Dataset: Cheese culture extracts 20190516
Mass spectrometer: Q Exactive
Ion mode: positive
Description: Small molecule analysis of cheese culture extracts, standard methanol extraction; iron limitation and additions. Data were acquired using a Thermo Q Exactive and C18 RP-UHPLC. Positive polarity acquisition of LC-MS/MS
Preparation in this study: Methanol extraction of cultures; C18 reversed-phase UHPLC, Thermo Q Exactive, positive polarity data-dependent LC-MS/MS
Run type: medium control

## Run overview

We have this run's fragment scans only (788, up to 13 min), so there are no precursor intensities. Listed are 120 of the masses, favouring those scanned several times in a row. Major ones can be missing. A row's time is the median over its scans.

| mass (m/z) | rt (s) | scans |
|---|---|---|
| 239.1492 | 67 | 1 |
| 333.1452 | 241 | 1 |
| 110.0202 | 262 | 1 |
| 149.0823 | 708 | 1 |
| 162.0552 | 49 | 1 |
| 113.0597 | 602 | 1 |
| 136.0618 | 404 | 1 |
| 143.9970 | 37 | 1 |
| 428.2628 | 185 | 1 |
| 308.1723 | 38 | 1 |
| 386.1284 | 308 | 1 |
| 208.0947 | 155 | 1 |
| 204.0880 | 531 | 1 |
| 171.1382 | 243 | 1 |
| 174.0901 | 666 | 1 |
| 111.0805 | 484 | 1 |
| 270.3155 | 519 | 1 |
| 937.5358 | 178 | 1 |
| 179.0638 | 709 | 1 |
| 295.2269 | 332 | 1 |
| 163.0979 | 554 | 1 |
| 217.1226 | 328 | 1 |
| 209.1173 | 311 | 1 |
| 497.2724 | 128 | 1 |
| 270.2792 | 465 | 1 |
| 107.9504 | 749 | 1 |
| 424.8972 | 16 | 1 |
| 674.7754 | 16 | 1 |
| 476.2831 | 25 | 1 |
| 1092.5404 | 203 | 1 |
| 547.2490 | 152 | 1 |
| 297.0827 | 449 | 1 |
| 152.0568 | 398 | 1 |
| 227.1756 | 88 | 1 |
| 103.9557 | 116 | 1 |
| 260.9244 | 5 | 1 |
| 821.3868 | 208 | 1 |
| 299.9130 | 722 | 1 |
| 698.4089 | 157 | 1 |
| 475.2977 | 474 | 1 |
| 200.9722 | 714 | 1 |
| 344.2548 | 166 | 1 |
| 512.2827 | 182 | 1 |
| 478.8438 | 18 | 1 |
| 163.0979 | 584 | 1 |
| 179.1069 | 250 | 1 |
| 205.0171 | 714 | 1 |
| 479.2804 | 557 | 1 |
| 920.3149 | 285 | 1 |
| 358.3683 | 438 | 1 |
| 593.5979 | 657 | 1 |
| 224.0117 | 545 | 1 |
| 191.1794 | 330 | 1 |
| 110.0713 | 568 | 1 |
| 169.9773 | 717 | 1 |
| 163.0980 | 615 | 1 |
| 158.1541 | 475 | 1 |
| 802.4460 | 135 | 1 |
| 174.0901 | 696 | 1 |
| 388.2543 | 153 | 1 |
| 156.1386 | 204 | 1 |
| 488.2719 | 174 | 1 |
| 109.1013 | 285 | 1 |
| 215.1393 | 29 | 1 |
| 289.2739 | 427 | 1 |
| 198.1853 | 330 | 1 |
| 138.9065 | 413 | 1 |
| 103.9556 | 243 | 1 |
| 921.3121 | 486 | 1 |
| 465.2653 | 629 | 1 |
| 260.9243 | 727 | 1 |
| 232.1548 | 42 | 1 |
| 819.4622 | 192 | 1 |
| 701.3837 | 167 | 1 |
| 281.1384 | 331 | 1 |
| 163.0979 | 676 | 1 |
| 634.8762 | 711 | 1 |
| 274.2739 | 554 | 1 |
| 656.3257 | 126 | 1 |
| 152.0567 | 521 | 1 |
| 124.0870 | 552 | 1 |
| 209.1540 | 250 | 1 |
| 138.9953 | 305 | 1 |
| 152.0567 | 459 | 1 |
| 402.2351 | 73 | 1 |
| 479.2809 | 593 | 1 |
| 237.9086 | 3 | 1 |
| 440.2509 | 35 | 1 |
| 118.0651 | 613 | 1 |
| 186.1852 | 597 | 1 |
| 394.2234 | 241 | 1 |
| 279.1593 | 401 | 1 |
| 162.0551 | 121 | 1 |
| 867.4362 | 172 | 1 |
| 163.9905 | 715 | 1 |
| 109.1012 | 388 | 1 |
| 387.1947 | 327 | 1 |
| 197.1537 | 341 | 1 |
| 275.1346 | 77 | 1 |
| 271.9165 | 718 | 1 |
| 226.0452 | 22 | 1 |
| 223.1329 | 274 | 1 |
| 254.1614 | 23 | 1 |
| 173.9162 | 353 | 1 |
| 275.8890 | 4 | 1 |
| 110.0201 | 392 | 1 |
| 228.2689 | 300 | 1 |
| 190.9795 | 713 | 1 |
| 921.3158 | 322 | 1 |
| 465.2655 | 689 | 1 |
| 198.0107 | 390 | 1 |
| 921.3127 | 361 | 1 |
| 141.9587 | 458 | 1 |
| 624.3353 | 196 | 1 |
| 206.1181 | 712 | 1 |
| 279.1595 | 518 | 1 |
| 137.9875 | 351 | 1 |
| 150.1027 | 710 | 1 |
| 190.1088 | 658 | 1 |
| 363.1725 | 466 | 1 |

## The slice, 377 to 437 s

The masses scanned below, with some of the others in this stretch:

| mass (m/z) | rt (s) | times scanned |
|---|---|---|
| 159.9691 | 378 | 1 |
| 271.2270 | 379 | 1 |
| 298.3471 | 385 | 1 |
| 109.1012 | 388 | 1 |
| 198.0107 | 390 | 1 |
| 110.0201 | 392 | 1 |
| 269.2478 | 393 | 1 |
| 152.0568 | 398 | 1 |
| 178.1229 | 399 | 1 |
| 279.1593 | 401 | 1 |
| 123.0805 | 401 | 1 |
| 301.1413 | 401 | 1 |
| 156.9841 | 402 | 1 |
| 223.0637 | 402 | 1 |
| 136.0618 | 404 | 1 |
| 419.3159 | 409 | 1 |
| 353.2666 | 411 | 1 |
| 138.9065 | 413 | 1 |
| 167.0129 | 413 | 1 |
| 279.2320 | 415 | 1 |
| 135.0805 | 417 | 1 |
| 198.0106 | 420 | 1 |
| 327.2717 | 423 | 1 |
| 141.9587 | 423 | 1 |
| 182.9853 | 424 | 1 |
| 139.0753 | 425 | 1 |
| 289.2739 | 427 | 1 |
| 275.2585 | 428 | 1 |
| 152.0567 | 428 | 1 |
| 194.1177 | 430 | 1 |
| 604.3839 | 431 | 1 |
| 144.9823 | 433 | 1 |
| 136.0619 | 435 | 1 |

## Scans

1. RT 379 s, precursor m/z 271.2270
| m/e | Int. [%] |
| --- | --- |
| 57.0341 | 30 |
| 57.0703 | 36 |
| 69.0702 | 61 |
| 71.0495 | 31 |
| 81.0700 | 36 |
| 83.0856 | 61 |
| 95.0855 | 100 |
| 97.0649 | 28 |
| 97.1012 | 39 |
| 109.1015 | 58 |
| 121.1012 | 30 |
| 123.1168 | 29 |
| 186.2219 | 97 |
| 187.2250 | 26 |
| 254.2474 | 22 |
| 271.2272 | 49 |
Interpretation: Ion formula C16H31O3+; adduct and structure open.
Peak assignments:
- 57.0341 C3H5O+
- 57.0703 C4H9+
- 69.0702 C5H9+
- 71.0495 C4H7O+
- 81.0700 C6H9+
- 83.0856 C6H11+
- 95.0855 C7H11+
- 97.0649 C6H9O+
- 97.1012 C7H13+
- 109.1015 C8H13+
- 121.1012 C9H13+
- 123.1168 C9H15+
- 271.2272 precursor

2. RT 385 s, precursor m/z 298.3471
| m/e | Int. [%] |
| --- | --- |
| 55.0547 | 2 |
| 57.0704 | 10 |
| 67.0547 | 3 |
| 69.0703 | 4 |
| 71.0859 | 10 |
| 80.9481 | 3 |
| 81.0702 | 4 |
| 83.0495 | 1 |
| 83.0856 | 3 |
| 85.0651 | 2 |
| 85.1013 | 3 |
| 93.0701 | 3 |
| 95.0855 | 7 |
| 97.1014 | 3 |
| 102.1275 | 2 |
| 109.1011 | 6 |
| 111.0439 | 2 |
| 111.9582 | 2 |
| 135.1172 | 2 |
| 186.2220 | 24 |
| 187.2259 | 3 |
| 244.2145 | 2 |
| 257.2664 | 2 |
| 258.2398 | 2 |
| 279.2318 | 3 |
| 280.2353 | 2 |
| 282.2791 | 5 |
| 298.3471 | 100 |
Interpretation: Ion formula C20H44N+; adduct and structure open. Likely class: Organonitrogen compounds.
Peak assignments:
- 55.0547 C4H7+
- 57.0704 C4H9+
- 69.0703 C5H9+
- 71.0859 C5H11+
- 83.0856 C6H11+
- 85.1013 C6H13+
- 97.1014 C7H13+
- 102.1275 C6H16N+
- 186.2220 C12H28N+
- 298.3471 precursor

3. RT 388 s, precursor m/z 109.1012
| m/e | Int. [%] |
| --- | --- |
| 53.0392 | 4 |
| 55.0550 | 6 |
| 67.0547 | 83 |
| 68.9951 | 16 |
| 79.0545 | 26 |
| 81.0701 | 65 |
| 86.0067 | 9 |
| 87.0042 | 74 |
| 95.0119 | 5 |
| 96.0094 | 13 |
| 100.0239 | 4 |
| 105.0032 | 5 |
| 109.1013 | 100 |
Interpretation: Ion formula C8H13+; adduct and structure open.
Peak assignments:
- 53.0392 C4H5+
- 55.0550 C4H7+
- 67.0547 C5H7+
- 79.0545 C6H7+
- 81.0701 C6H9+
- 109.1013 precursor

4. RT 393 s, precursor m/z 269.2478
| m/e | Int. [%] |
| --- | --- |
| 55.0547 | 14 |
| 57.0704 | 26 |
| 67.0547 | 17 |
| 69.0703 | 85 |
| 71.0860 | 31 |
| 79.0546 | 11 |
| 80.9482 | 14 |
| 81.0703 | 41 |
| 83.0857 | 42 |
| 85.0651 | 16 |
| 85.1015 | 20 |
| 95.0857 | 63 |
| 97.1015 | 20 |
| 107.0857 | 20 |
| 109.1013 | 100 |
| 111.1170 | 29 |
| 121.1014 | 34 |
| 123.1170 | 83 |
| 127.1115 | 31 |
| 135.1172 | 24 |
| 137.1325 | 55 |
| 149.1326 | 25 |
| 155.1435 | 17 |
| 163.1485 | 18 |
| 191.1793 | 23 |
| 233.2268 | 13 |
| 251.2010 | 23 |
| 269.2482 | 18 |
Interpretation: C17H33O2+; most likely C17H32O2 as [M+H]+. No structure assigned.
Candidates for C17H32O2 [M+H]+, with the chance of each:
- CC(O)CC1C(C)(O)CCC2C(C)(C)CCCC21C 16%
- something else 84%
Peak assignments:
- 55.0547 C4H7+
- 57.0704 C4H9+
- 67.0547 C5H7+
- 69.0703 C5H9+
- 71.0860 C5H11+
- 79.0546 C6H7+
- 81.0703 C6H9+
- 83.0857 C6H11+
- 85.0651 C5H9O+
- 85.1015 C6H13+
- 95.0857 C7H11+
- 97.1015 C7H13+
- 107.0857 C8H11+
- 109.1013 C8H13+
- 111.1170 C8H15+
- 121.1014 C9H13+
- 123.1170 C9H15+
- 127.1115 C8H15O+
- 135.1172 C10H15+
- 137.1325 C10H17+
- 155.1435 C10H19O+
- 191.1793 C14H23+
- 233.2268 C17H29+
- 269.2482 precursor

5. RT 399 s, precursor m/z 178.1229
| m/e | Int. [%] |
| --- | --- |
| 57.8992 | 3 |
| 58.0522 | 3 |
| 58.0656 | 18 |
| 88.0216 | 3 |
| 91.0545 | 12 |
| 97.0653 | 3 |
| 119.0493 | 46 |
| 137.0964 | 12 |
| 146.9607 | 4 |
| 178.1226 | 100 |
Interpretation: Ion formula C11H16NO+; adduct and structure open.
Candidates for C11H16NO [M]+, with the chance of each:
- (3-formylphenyl)methyl-trimethylazanium, C[N+](C)(C)Cc1cccc(C=O)c1 17%
- (2-formylphenyl)methyl-trimethylazanium, C[N+](C)(C)Cc1ccccc1C=O 17%
- trimethyl(phenacyl)azanium, C[N+](C)(C)CC(=O)c1ccccc1 16%
- (4-formylphenyl)methyl-trimethylazanium, C[N+](C)(C)Cc1ccc(C=O)cc1 4%
- something else 46%
Peak assignments:
- 58.0656 C3H8N+
- 91.0545 C7H7+
- 97.0653 C6H9O+
- 119.0493 C8H7O+
- 137.0964 C9H13O+
- 178.1226 precursor

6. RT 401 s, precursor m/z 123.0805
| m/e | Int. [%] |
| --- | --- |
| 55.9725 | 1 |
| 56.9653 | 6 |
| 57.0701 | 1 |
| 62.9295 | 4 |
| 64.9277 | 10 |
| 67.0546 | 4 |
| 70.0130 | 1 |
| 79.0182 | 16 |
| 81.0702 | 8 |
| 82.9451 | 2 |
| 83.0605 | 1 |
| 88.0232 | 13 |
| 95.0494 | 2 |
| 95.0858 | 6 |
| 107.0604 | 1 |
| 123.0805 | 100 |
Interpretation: C8H11O+; most likely C8H10O as [M+H]+. No structure assigned.
Peak assignments:
- 57.0701 C4H9+
- 67.0546 C5H7+
- 79.0182 C5H3O+
- 81.0702 C6H9+
- 95.0494 C6H7O+
- 95.0858 C7H11+
- 123.0805 precursor

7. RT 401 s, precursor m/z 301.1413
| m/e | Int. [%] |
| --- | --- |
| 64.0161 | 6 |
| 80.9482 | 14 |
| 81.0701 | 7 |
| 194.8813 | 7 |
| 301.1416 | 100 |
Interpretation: Ion formula C16H22NaO4+; adduct and structure open. Another ion of the same compound would help confirm this.

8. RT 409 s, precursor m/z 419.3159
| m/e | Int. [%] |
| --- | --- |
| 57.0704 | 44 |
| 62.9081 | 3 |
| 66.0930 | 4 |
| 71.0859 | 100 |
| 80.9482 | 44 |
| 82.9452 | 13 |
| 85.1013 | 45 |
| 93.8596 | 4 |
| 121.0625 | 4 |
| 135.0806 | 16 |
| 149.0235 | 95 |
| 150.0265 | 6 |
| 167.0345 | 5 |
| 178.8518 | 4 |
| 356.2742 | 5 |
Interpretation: Candidate ion formulas, none certain: C26H43O4+ 0.81. Top candidate: [M+H]+ of C26H42O4. If C26H43O4+: assigned ions: 167.0345 C8H7O4+, 149.0235 C8H5O3+, 135.0806 C9H11O+, 85.1013 C6H13+, 71.0859 C5H11+, 57.0704 C4H9+. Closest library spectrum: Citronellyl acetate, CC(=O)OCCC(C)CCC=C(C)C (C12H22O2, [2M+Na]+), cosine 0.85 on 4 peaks; too weak to name it.

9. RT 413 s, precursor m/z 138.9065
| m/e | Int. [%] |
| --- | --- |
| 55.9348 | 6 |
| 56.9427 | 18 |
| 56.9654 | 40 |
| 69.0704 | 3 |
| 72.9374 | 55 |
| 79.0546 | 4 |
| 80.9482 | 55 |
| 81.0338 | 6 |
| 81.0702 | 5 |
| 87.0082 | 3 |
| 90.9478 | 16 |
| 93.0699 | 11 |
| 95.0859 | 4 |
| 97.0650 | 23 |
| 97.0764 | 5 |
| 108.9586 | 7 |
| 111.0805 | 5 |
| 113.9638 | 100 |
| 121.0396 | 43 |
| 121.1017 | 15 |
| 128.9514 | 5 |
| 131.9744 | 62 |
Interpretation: Reads as inorganic or metal-containing ion.

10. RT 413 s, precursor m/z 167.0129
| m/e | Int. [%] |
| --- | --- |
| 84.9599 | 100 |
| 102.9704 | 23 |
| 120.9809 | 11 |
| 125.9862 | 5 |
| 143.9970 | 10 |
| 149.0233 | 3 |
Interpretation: Reads as inorganic or metal-containing ion.

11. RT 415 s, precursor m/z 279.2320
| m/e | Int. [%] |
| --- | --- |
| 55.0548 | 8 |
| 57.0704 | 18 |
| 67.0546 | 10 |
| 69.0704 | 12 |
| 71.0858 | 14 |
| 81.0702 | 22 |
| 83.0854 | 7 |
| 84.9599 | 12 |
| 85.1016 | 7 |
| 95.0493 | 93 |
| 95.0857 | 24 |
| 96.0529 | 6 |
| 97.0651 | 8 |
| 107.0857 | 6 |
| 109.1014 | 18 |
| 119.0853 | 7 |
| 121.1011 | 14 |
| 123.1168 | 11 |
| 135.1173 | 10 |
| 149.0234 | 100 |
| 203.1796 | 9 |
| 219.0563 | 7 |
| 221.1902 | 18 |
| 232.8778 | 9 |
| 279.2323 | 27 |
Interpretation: Ion formula C18H31O2+; adduct and structure open.
Peak assignments:
- 55.0548 C4H7+
- 57.0704 C4H9+
- 67.0546 C5H7+
- 69.0704 C5H9+
- 71.0858 C5H11+
- 81.0702 C6H9+
- 83.0854 C6H11+
- 85.1016 C6H13+
- 95.0493 C6H7O+
- 95.0857 C7H11+
- 97.0651 C6H9O+
- 107.0857 C8H11+
- 109.1014 C8H13+
- 119.0853 C9H11+
- 121.1011 C9H13+
- 123.1168 C9H15+
- 135.1173 C10H15+
- 203.1796 C15H23+
- 221.1902 C15H25O+
- 279.2323 precursor

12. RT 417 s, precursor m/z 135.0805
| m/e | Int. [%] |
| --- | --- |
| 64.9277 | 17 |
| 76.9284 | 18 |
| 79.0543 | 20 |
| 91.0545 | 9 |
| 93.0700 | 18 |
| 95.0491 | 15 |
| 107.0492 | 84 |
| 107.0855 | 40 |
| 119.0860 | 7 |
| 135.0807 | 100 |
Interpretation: Ion formula C9H11O+; adduct and structure open.
Peak assignments:
- 79.0543 C6H7+
- 91.0545 C7H7+
- 93.0700 C7H9+
- 95.0491 C6H7O+
- 107.0492 C7H7O+
- 107.0855 C8H11+
- 135.0807 precursor

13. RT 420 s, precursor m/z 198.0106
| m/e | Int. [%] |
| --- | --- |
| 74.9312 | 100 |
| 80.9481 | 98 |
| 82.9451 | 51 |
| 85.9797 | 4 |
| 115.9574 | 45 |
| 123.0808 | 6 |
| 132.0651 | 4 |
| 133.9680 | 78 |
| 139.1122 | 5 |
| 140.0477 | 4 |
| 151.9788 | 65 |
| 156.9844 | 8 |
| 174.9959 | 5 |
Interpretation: Reads as inorganic or metal-containing ion.

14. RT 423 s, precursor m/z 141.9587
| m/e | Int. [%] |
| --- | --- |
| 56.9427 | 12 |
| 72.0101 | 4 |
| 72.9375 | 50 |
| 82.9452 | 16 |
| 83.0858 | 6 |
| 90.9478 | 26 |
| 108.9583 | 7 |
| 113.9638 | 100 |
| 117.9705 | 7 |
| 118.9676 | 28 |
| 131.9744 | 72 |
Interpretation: Reads as inorganic or metal-containing ion.

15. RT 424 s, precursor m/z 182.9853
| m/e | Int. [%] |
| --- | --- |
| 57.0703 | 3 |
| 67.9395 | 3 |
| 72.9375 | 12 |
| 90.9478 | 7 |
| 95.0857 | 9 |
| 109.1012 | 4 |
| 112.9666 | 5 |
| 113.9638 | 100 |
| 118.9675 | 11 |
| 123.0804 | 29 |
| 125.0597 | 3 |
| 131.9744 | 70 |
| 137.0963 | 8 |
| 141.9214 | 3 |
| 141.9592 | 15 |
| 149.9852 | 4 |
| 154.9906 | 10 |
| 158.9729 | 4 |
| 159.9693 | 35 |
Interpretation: Reads as inorganic or metal-containing ion.

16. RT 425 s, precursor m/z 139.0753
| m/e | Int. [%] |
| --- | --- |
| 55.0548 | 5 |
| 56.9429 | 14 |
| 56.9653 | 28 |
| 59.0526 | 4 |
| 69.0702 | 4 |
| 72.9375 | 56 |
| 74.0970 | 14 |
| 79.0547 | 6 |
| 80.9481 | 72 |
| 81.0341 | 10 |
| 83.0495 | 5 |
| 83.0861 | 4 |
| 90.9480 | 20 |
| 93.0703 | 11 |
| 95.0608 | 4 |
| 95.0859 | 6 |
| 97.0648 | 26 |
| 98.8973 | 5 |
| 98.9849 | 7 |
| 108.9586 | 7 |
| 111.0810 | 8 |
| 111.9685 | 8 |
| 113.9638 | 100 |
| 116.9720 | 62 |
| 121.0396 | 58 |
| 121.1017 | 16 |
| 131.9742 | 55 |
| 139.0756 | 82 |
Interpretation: C8H11O2+; most likely C8H10O2 as [M+H]+. No structure assigned. Much of the strong signal is not assigned to this ion.

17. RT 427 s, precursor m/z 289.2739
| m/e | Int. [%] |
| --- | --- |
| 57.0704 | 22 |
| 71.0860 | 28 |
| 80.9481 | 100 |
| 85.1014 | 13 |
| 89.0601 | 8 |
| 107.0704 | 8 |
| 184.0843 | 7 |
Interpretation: Best ion formula, uncertain: C17H37O3+. This spectrum alone may not be enough to confirm it. Much of the strong signal is not assigned to this ion.

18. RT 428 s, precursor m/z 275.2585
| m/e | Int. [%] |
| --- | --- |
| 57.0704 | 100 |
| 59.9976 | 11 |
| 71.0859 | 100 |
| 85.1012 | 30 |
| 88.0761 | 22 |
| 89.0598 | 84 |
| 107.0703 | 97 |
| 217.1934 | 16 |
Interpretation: Likely 2-(2-dodecoxyethoxy)ethanol, CCCCCCCCCCCCOCCOCCO or a close isomer (C16H34O3, [M+H]+).
Peak assignments:
- 57.0704 C4H9+
- 71.0859 C5H11+
- 85.1012 C6H13+
- 107.0703 C4H11O3+

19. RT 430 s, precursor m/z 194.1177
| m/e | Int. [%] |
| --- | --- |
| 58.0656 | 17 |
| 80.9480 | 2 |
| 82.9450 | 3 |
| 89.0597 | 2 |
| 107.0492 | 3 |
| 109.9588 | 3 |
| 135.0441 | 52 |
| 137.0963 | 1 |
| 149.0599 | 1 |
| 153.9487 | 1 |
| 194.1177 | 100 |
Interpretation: C11H16NO2+; most likely C11H16NO2 as [M]+. No structure assigned.
Candidates for C11H16NO2 [M]+, with the chance of each:
- (4-carboxyphenyl)methyl-trimethylazanium, C[N+](C)(C)Cc1ccc(C(=O)O)cc1 55%
- (3-carboxyphenyl)methyl-trimethylazanium, C[N+](C)(C)Cc1cccc(C(=O)O)c1 6%
- something else 39%
Peak assignments:
- 58.0656 C3H8N+
- 107.0492 C7H7O+
- 135.0441 C8H7O2+
- 194.1177 precursor

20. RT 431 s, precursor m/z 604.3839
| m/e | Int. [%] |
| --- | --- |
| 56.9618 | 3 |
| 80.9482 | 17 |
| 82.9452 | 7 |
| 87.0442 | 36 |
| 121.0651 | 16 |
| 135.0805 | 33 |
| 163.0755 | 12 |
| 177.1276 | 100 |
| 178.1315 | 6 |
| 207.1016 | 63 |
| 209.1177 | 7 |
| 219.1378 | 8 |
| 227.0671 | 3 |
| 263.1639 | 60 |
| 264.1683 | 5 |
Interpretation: [M+NH4]+ of C34H50O8: Cc1cc(CCC(=O)OCCOCCOCCOC(=O)CCc2cc(C)c(O)c(C(C)(C)C)c2)cc(C(C)(C)C)c1O, or an isomer much like it.
Candidates for C34H50O8 [M+NH4]+, with the chance of each:
- Cc1cc(CCC(=O)OCCOCCOCCOC(=O)CCc2cc(C)c(O)c(C(C)(C)C)c2)cc(C(C)(C)C)c1O 42%
- something else 58%
Peak assignments:
- 87.0442 C4H7O2+
- 121.0651 C8H9O+
- 135.0805 C9H11O+
- 163.0755 C10H11O2+
- 177.1276 C12H17O+
- 207.1016 C12H15O3+
- 209.1177 C12H17O3+
- 219.1378 C14H19O2+
- 263.1639 C16H23O3+

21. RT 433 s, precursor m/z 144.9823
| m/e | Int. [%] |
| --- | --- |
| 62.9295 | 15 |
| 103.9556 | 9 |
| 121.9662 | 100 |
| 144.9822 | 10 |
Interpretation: Reads as inorganic or metal-containing ion.

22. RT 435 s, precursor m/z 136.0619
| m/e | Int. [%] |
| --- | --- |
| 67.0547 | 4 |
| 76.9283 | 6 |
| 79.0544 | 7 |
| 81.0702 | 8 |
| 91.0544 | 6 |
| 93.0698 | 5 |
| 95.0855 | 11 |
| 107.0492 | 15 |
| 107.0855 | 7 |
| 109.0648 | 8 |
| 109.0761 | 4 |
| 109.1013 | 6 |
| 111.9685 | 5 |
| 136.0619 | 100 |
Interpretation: Best ion formula, uncertain: C5H6N5+. This spectrum alone may not be enough to confirm it.

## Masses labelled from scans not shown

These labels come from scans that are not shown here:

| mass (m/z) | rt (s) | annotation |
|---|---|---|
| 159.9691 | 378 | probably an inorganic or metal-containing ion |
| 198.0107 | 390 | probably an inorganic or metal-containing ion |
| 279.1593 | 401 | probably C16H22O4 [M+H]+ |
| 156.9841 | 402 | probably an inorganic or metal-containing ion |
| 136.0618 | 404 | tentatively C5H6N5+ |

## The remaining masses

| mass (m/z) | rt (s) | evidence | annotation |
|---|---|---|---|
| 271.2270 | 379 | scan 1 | C16H31O3+ |
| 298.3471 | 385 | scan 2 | C20H44N+ |
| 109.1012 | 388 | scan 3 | C8H13+ |
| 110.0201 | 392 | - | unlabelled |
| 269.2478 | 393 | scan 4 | probably C17H32O2 [M+H]+ |
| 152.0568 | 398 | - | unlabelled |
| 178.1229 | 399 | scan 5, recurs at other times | C11H16NO+ (perhaps background, or a peak's tail) |
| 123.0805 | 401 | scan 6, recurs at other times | probably C8H10O [M+H]+ (perhaps background, or a peak's tail) |
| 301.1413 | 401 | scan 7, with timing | probably [M+Na]+ of the molecule that gives 279.1593 (C16H22O4) |
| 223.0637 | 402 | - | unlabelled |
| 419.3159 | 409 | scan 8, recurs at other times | unlabelled (perhaps background, or a peak's tail) |
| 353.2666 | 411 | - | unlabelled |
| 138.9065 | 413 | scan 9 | probably an inorganic or metal-containing ion |
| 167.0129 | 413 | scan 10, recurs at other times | probably an inorganic or metal-containing ion (perhaps background, or a peak's tail) |
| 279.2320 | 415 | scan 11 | C18H31O2+ |
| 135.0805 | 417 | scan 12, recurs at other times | C9H11O+ (perhaps background, or a peak's tail) |
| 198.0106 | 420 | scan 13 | probably an inorganic or metal-containing ion |
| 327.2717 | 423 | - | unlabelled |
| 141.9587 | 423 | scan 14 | probably an inorganic or metal-containing ion |
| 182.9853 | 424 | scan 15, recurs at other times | probably an inorganic or metal-containing ion (perhaps background, or a peak's tail) |
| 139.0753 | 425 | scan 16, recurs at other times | probably C8H10O2 [M+H]+ (the spectrum may be mixed) (perhaps background, or a peak's tail) |
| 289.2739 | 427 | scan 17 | tentatively C17H37O3+ (the spectrum may be mixed) |
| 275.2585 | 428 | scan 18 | likely 2-(2-dodecoxyethoxy)ethanol or an isomer, C16H34O3 [M+H]+, usually a lab contaminant |
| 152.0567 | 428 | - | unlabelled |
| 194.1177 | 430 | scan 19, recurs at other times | probably C11H16NO2 [M]+ (perhaps background, or a peak's tail) |
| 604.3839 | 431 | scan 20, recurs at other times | Cc1cc(CCC(=O)OCCOCCOCCOC(=O)CCc2cc(C)c(O)c(C(C)(C)C)c2)cc(C(C)(C)C)c1O or an isomer, C34H50O8 [M+NH4]+, usually a lab contaminant (perhaps background, or a peak's tail) |
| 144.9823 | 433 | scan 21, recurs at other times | probably an inorganic or metal-containing ion (perhaps background, or a peak's tail) |
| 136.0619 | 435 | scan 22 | tentatively C5H6N5+ |

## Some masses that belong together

- At 401 s, 2 masses probably come from one molecule, C16H22O4: 279.1593 [M+H]+ and 301.1413 [M+Na]+.